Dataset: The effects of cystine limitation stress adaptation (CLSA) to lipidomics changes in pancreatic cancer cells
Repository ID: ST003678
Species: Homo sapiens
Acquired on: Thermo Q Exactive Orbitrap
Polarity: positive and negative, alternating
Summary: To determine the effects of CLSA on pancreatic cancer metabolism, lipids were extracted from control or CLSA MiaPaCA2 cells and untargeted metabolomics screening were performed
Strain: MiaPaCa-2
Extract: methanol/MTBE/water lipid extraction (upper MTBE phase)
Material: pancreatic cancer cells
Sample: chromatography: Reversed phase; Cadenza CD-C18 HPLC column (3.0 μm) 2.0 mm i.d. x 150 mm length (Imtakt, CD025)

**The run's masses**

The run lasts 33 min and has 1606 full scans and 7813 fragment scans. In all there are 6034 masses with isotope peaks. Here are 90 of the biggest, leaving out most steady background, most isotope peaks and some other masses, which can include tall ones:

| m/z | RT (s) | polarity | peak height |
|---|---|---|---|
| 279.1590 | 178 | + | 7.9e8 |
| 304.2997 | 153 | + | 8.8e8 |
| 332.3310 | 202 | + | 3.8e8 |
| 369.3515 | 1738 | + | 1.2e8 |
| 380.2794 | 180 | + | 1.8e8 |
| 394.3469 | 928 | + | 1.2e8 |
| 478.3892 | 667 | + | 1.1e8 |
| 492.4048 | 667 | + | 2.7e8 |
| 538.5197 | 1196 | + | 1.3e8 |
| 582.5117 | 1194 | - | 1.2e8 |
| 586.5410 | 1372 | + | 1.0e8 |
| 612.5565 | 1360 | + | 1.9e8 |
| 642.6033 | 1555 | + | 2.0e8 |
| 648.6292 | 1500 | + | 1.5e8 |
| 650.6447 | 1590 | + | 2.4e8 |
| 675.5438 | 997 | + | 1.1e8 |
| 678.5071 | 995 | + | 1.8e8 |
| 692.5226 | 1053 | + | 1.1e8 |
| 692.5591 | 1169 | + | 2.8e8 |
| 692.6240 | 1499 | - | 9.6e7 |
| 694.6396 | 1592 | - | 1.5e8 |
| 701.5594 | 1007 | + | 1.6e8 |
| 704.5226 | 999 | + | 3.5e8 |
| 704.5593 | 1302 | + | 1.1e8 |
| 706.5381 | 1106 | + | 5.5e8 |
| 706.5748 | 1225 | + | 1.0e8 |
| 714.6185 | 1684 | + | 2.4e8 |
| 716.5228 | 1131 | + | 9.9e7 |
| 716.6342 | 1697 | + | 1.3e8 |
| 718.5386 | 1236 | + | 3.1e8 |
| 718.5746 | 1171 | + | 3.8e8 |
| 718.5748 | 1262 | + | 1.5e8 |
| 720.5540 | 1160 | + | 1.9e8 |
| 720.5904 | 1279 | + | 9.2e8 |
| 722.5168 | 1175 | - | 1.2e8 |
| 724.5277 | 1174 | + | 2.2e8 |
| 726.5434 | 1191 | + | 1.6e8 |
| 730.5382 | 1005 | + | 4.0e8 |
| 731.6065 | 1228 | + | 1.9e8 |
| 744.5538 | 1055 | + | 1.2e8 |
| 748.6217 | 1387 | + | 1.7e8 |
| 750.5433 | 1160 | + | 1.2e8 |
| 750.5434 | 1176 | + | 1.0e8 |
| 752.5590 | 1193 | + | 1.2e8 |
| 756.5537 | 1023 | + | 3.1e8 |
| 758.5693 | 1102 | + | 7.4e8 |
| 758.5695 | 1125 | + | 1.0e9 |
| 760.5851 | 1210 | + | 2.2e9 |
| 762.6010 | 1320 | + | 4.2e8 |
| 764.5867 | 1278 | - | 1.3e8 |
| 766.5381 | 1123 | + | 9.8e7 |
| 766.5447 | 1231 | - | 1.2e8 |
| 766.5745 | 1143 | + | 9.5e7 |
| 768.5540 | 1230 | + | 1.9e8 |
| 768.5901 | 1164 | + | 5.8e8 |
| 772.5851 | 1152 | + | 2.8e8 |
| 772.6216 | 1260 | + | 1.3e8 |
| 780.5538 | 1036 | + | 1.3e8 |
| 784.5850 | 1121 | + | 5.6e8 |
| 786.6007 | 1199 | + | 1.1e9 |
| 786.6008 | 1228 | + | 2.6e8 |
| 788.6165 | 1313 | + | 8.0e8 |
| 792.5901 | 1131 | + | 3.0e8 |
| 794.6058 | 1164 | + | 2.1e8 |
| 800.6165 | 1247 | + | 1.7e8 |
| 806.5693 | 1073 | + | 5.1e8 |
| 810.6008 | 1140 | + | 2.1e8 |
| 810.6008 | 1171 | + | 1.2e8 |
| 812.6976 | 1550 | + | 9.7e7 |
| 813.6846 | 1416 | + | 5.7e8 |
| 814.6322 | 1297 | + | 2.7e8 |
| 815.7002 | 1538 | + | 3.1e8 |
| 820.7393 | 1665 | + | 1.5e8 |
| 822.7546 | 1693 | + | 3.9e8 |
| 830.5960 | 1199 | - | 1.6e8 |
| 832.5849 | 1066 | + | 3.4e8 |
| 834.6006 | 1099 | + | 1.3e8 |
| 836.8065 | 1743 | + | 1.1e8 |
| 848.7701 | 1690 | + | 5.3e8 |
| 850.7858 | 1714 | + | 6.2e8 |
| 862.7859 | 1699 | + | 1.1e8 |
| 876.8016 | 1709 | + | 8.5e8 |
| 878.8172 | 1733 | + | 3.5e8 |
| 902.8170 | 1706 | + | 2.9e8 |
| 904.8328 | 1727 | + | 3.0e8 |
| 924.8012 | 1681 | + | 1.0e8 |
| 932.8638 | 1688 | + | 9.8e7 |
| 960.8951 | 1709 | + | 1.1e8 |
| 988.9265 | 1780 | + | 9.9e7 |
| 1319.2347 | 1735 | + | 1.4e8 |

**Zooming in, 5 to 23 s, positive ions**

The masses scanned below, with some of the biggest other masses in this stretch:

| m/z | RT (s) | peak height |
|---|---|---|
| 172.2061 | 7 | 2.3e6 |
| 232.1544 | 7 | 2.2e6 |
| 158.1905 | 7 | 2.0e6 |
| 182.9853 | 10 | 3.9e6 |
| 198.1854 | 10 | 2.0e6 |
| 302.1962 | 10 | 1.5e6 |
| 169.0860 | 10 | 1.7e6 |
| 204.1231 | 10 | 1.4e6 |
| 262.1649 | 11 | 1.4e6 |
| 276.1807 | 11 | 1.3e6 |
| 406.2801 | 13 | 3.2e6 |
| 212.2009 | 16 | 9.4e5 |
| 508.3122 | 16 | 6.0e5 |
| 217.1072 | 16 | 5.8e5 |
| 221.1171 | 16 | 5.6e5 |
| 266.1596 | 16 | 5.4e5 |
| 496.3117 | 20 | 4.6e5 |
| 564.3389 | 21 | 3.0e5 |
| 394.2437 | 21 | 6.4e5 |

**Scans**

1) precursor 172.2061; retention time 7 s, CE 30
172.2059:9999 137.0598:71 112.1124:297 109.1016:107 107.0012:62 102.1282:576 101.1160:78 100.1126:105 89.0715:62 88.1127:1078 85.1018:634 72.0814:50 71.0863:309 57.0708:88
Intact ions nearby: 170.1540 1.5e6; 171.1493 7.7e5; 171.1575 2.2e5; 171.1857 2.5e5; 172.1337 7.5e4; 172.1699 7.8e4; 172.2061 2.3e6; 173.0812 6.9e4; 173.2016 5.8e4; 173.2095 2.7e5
Ion C11H26N+, likely [M+H]+ of C11H25N; structure open. Estimated probability 0.98. Likely class: Organonitrogen compounds.
Annotated peaks: 57.0708: C4H9+; 71.0863: C5H11+; 72.0814: C4H10N+; 85.1018: C6H13+ (C5H13N lost); 88.1127: C5H14N+ (C6H12 lost); 100.1126: C6H14N+ (C5H12 lost); 102.1282: C6H16N+ (C5H10 lost); 172.2059: C11H26N+ precursor
Ranked candidates for C11H25N [M+H]+: 3-methyl-N-pentan-2-ylpentan-2-amine, CCCC(C)NC(C)C(C)CC: 16%; none of these: 84%

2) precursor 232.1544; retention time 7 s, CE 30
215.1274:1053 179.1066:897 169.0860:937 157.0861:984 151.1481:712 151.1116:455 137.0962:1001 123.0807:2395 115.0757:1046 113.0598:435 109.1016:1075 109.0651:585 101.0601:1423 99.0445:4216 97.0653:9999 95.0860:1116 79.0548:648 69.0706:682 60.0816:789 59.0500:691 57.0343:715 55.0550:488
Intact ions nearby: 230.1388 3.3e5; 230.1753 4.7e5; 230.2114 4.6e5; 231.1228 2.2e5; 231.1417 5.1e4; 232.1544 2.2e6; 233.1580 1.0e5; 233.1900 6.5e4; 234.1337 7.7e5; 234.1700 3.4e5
The ion is C11H22NO4+. Estimated probability 1.00.
Annotated peaks: 55.0550: C4H7+; 57.0343: C3H5O+; 59.0500: C3H7O+; 69.0706: C5H9+; 79.0548: C6H7+; 95.0860: C7H11+; 97.0653: C6H9O+; 99.0445: C5H7O2+; 101.0601: C5H9O2+; 109.0651: C7H9O+; 109.1016: C8H13+; 113.0598: C6H9O2+; 115.0757: C6H11O2+; 123.0807: C8H11O+; 137.0962: C9H13O+; 151.1116: C10H15O+; 157.0861: C8H13O3+ (C3H9NO lost); 169.0860: C9H13O3+; 179.1066: C11H15O2+ (2 H2O + NH3 lost); 215.1274: C11H19O4+ (NH3 lost)

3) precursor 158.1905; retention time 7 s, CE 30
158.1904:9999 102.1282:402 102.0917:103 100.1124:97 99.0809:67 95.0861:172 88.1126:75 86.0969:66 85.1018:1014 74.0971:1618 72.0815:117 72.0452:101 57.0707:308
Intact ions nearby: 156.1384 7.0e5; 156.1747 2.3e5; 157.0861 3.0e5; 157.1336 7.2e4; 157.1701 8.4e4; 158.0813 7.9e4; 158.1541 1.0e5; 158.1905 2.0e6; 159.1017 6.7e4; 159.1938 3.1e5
Ion C10H24N+, likely [M+H]+ of C10H23N; structure open. Estimated probability 0.99. Likely class: Organonitrogen compounds.
Annotated peaks: 57.0707: C4H9+; 72.0815: C4H10N+ (C6H14 lost); 74.0971: C4H12N+ (C6H12 lost); 85.1018: C6H13+ (C4H11N lost); 86.0969: C5H12N+ (C5H12 lost); 88.1126: C5H14N+ (C5H10 lost); 100.1124: C6H14N+ (C4H10 lost); 102.1282: C6H16N+ (C4H8 lost); 158.1904: C10H24N+ precursor
Ranked candidates for C10H23N [M+H]+: N-butyl-3-methylpentan-2-amine, CCCCNC(C)C(C)CC: 9%; N-butan-2-yl-3-methylpentan-2-amine, CCC(C)NC(C)C(C)CC: 8%; none of these: 83%

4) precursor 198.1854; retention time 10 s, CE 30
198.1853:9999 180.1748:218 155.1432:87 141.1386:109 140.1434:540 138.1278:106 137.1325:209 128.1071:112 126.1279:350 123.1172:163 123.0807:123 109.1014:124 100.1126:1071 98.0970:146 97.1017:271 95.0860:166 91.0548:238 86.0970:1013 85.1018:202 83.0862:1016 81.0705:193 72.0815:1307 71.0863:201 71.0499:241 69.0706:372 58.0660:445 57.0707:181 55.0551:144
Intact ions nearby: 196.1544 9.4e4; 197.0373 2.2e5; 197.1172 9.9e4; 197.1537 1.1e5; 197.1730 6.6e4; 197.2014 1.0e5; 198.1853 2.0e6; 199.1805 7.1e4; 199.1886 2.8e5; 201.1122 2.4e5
The ion is C12H24NO+. Estimated probability 1.00.
Annotated peaks: 55.0551: C4H7+; 57.0707: C4H9+; 58.0660: C3H8N+; 69.0706: C5H9+; 71.0499: C4H7O+; 71.0863: C5H11+; 72.0815: C4H10N+; 81.0705: C6H9+; 83.0862: C6H11+; 85.1018: C6H13+; 86.0970: C5H12N+; 91.0548: C7H7+; 95.0860: C7H11+; 97.1017: C7H13+; 98.0970: C6H12N+; 100.1126: C6H14N+ (C6H10O lost); 109.1014: C8H13+ (C4H11NO lost); 123.1172: C9H15+ (C3H9NO lost); 126.1279: C8H16N+ (C4H8O lost); 128.1071: C7H14NO+ (C5H10 lost); 137.1325: C10H17+ (C2H7NO lost); 138.1278: C9H16N+ (C3H8O lost); 140.1434: C9H18N+ (C3H6O lost); 155.1432: C10H19O+ (C2H5N lost); 180.1748: C12H22N+ (H2O lost); 198.1853: C12H24NO+ precursor

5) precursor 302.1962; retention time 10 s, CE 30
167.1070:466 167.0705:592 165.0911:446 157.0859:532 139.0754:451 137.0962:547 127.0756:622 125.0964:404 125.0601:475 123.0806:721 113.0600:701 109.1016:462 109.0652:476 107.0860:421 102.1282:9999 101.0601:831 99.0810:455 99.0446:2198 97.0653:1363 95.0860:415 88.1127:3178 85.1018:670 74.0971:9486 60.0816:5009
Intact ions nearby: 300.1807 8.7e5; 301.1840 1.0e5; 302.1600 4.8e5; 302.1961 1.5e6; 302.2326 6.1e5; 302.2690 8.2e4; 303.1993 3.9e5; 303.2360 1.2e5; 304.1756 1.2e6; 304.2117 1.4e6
The ion is C15H28NO5+. Estimated probability 0.92.
Annotated peaks: 85.1018: C6H13+; 95.0860: C7H11+; 97.0653: C6H9O+; 99.0446: C5H7O2+; 99.0810: C6H11O+; 101.0601: C5H9O2+; 107.0860: C8H11+; 109.0652: C7H9O+; 109.1016: C8H13+; 113.0600: C6H9O2+; 123.0806: C8H11O+; 125.0601: C7H9O2+; 125.0964: C8H13O+; 127.0756: C7H11O2+; 137.0962: C9H13O+; 139.0754: C8H11O2+; 157.0859: C8H13O3+; 165.0911: C10H13O2+; 167.1070: C10H15O2+

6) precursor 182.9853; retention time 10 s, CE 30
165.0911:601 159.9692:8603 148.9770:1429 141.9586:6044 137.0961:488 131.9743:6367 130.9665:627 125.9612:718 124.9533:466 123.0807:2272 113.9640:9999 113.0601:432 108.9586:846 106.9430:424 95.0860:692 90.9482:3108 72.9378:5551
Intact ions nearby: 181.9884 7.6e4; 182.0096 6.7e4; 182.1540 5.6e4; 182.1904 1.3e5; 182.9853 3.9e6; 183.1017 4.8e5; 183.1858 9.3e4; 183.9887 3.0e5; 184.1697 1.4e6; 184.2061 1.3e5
Reads as inorganic or metal-containing ion. Estimated probability 0.80.

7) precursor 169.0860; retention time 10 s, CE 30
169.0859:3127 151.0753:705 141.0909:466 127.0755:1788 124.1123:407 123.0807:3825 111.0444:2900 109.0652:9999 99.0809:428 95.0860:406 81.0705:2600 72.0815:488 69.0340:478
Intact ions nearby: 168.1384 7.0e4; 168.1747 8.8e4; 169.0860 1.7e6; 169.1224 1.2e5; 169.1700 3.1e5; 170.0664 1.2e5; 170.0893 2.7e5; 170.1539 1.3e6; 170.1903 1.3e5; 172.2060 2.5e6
The ion is C9H13O3+. Estimated probability 1.00.
Annotated peaks: 69.0340: C4H5O+; 81.0705: C6H9+ (C3H4O3 lost); 95.0860: C7H11+ (C2H2O3 lost); 99.0809: C6H11O+ (C3H2O2 lost); 109.0652: C7H9O+ (C2H4O2 lost); 111.0444: C6H7O2+ (C3H6O lost); 123.0807: C8H11O+ (CH2O2 lost); 127.0755: C7H11O2+ (C2H2O lost); 141.0909: C8H13O2+ (CO lost); 151.0753: C9H11O2+ (H2O lost); 169.0859: C9H13O3+ precursor

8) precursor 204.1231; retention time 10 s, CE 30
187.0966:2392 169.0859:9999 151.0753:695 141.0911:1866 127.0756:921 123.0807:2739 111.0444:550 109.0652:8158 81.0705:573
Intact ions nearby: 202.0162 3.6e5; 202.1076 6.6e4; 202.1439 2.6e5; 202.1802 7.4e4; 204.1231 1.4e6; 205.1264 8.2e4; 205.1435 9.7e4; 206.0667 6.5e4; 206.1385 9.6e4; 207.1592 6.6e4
The ion is C9H18NO4+. Estimated probability 1.00. Likely class: Lactones.
Annotated peaks: 81.0705: C6H9+; 109.0652: C7H9O+; 111.0444: C6H7O2+; 123.0807: C8H11O+; 127.0756: C7H11O2+ (C2H7NO2 lost); 141.0911: C8H13O2+ (CH5NO2 lost); 151.0753: C9H11O2+ (2 H2O + NH3 lost); 169.0859: C9H13O3+ (H2O + NH3 lost); 187.0966: C9H15O4+ (NH3 lost)

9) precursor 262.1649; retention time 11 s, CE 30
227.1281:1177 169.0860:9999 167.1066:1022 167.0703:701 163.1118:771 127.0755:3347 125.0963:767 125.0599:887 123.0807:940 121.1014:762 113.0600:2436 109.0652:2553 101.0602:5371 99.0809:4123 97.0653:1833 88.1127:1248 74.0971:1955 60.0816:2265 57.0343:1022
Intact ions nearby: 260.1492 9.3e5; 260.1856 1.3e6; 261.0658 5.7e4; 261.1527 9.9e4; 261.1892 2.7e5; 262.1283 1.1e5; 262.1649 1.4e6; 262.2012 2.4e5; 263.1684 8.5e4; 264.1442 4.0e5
The ion is C12H24NO5+. Estimated probability 0.96.
Annotated peaks: 57.0343: C3H5O+; 97.0653: C6H9O+; 99.0809: C6H11O+; 101.0602: C5H9O2+; 109.0652: C7H9O+; 113.0600: C6H9O2+; 121.1014: C9H13+; 123.0807: C8H11O+; 125.0599: C7H9O2+; 125.0963: C8H13O+; 127.0755: C7H11O2+; 163.1118: C11H15O+; 167.0703: C9H11O3+; 167.1066: C10H15O2+; 169.0860: C9H13O3+; 227.1281: C12H19O4+ (H2O + NH3 lost)

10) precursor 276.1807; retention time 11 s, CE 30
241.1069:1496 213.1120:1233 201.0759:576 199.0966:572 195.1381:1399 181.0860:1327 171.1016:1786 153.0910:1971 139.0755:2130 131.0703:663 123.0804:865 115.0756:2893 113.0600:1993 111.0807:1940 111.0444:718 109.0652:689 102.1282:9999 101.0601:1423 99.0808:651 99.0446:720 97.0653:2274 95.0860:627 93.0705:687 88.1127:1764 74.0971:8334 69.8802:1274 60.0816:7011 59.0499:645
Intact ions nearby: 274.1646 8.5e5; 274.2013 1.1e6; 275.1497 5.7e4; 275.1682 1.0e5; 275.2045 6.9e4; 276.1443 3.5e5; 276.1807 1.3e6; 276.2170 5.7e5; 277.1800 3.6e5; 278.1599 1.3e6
Tentative composition C13H26NO5+. Estimated probability 0.56.
Annotated peaks: 59.0499: C3H7O+; 60.0816: C3H10N+; 74.0971: C4H12N+; 88.1127: C5H14N+; 93.0705: C7H9+; 95.0860: C7H11+; 97.0653: C6H9O+; 99.0446: C5H7O2+; 99.0808: C6H11O+; 101.0601: C5H9O2+; 102.1282: C6H16N+; 109.0652: C7H9O+; 111.0444: C6H7O2+; 111.0807: C7H11O+; 113.0600: C6H9O2+; 115.0756: C6H11O2+; 123.0804: C8H11O+; 131.0703: C6H11O3+; 139.0755: C8H11O2+; 171.1016: C9H15O3+; 181.0860: C10H13O3+; 195.1381: C12H19O2+; 199.0966: C10H15O4+; 213.1120: C11H17O4+

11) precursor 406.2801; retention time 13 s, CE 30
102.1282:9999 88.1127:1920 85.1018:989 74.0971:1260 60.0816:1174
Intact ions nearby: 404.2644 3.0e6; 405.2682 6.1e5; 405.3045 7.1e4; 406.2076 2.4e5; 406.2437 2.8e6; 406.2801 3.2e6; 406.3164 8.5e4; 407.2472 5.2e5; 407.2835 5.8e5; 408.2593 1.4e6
The ion is best explained as C20H40NO7+.
Annotated peaks: 85.1018: C6H13+

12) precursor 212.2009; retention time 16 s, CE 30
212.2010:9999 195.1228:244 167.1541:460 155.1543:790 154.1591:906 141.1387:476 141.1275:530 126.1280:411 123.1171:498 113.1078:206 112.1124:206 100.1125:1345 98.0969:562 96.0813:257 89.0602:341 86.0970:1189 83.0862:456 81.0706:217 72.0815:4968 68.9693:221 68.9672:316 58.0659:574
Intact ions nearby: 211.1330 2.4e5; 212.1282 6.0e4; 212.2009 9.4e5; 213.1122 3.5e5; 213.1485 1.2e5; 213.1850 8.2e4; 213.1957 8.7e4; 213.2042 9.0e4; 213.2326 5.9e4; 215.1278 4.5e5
The ion is C13H26NO+. Estimated probability 0.99.
Annotated peaks: 58.0659: C3H8N+; 72.0815: C4H10N+; 81.0706: C6H9+; 83.0862: C6H11+; 86.0970: C5H12N+; 96.0813: C6H10N+; 98.0969: C6H12N+; 100.1125: C6H14N+; 112.1124: C7H14N+; 123.1171: C9H15+ (C4H11NO lost); 126.1280: C8H16N+ (C5H10O lost); 141.1275: C9H17O+ (C4H9N lost); 154.1591: C10H20N+ (C3H6O lost); 212.2010: C13H26NO+ precursor

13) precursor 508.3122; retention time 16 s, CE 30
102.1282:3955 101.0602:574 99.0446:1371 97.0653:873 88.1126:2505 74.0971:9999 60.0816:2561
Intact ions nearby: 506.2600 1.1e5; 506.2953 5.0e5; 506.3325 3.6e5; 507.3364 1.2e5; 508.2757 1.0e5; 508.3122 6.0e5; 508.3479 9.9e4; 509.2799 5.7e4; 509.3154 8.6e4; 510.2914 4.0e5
Tentative composition C24H46NO10+. The call may need more than this one scan. Estimated probability 0.66.
Annotated peaks: 97.0653: C6H9O+; 99.0446: C5H7O2+; 101.0602: C5H9O2+

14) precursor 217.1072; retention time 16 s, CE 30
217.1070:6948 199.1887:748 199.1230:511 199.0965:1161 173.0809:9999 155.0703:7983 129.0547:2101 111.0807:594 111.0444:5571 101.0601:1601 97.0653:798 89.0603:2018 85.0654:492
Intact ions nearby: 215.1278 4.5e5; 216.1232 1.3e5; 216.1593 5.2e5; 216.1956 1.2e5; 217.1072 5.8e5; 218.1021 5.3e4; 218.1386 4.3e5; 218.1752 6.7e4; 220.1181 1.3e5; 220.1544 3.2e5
[M+H]+ of C10H16O5; a weak lead is Lactone G (AA-DEG), O=C1CCCCC(=O)OCCOCCO1 or something close to it. Estimated probability 0.61.
Annotated peaks: 85.0654: C5H9O+; 89.0603: C4H9O2+; 97.0653: C6H9O+; 101.0601: C5H9O2+; 111.0444: C6H7O2+; 111.0807: C7H11O+; 129.0547: C6H9O3+ (C4H8O2 lost); 155.0703: C8H11O3+ (C2H6O2 lost); 173.0809: C8H13O4+ (C2H4O lost); 199.0965: C10H15O4+ (H2O lost); 217.1070: C10H17O5+ precursor
Ranked candidates for C10H16O5 [M+H]+: Lactone G (AA-DEG), O=C1CCCCC(=O)OCCOCCO1: 30%; none of these: 70%

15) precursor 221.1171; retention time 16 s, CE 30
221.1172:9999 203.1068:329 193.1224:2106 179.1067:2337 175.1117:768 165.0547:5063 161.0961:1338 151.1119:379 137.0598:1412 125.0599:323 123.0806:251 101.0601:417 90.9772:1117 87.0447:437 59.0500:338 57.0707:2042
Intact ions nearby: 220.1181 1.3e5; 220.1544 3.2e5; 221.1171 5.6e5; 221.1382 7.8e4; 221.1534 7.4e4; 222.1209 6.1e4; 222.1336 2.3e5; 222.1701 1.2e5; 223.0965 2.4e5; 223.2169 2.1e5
The ion is C13H17O3+. Estimated probability 1.00.
Annotated peaks: 57.0707: C4H9+; 59.0500: C3H7O+; 87.0447: C4H7O2+; 101.0601: C5H9O2+; 123.0806: C8H11O+ (C5H6O2 lost); 125.0599: C7H9O2+ (C6H8O lost); 137.0598: C8H9O2+ (C5H8O lost); 151.1119: C10H15O+ (C3H2O2 lost); 161.0961: C11H13O+ (C2H4O2 lost); 165.0547: C9H9O3+ (C4H8 lost); 175.1117: C12H15O+ (CH2O2 lost); 179.1067: C11H15O2+ (C2H2O lost); 193.1224: C12H17O2+ (CO lost); 203.1068: C13H15O2+ (H2O lost); 221.1172: C13H17O3+ precursor

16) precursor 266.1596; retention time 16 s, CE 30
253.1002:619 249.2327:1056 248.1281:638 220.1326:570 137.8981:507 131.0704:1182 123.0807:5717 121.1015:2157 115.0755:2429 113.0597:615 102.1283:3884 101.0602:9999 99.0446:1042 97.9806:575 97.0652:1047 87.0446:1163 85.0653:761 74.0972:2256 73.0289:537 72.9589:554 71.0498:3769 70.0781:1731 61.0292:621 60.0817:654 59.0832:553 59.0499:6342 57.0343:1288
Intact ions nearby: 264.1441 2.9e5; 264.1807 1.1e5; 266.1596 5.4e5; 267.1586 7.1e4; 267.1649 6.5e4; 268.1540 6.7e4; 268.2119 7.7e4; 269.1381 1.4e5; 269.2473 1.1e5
The ion is C11H24NO6+. Estimated probability 0.94.
Annotated peaks: 57.0343: C3H5O+; 59.0499: C3H7O+; 61.0292: C2H5O2+; 71.0498: C4H7O+; 73.0289: C3H5O2+; 85.0653: C5H9O+; 87.0446: C4H7O2+; 97.0652: C6H9O+; 99.0446: C5H7O2+; 101.0602: C5H9O2+; 113.0597: C6H9O2+; 115.0755: C6H11O2+; 121.1015: C9H13+; 123.0807: C8H11O+; 131.0704: C6H11O3+

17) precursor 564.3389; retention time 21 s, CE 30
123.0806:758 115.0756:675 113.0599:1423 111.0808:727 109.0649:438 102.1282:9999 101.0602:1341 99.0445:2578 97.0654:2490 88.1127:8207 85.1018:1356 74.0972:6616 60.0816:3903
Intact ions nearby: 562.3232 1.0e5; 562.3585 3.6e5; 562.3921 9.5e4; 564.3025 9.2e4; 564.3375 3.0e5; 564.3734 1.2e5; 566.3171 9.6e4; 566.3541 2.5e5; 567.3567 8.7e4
Candidate ion formulas, none certain: C27H50NO11+ 0.67. If C27H50NO11+: peaks explained: 123.0806 C8H11O+, 115.0756 C6H11O2+, 113.0599 C6H9O2+, 111.0808 C7H11O+, 109.0649 C7H9O+, 101.0602 C5H9O2+, 99.0445 C5H7O2+, 97.0654 C6H9O+, 85.1018 C6H13+. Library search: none.

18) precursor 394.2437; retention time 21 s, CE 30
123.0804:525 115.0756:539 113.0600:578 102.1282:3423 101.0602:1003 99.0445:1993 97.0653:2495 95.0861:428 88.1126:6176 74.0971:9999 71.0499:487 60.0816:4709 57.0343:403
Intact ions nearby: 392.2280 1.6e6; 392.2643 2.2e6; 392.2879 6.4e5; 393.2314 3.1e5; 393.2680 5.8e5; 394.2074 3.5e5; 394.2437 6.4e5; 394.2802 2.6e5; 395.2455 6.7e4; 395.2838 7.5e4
The ion is C18H36NO8+. Estimated probability 0.94.
Annotated peaks: 57.0343: C3H5O+; 71.0499: C4H7O+; 95.0861: C7H11+; 97.0653: C6H9O+; 99.0445: C5H7O2+; 101.0602: C5H9O2+; 113.0600: C6H9O2+; 115.0756: C6H11O2+; 123.0804: C8H11O+

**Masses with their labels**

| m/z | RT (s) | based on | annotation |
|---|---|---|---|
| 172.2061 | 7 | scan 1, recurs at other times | probably C11H25N [M+H]+ (perhaps background, or a peak's tail) |
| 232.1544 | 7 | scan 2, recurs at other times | C11H22NO4+ (perhaps background, or a peak's tail) |
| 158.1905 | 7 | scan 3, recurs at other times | probably C10H23N [M+H]+ (perhaps background, or a peak's tail) |
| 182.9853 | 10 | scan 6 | probably an inorganic or metal-containing ion |
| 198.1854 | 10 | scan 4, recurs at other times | C12H24NO+ (perhaps background, or a peak's tail) |
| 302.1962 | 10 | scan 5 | C15H28NO5+ |
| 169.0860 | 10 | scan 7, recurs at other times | C9H13O3+ (perhaps background, or a peak's tail) |
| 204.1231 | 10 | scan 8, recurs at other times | C9H18NO4+ (perhaps background, or a peak's tail) |
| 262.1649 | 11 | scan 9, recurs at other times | C12H24NO5+ (perhaps background, or a peak's tail) |
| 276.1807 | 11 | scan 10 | tentatively C13H26NO5+ |
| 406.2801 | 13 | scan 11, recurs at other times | C20H40NO7+ (perhaps background, or a peak's tail) |
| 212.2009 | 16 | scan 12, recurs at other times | C13H26NO+ (perhaps background, or a peak's tail) |
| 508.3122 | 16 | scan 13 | tentatively C24H46NO10+ |
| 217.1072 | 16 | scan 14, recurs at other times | tentatively Lactone G (AA-DEG) or an isomer, C10H16O5 [M+H]+, usually a lab contaminant (perhaps background, or a peak's tail) |
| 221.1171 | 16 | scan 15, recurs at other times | C13H17O3+ (perhaps background, or a peak's tail) |
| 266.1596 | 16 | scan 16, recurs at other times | C11H24NO6+ (perhaps background, or a peak's tail) |
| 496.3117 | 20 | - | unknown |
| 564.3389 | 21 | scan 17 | unknown |
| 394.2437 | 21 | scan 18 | C18H36NO8+ |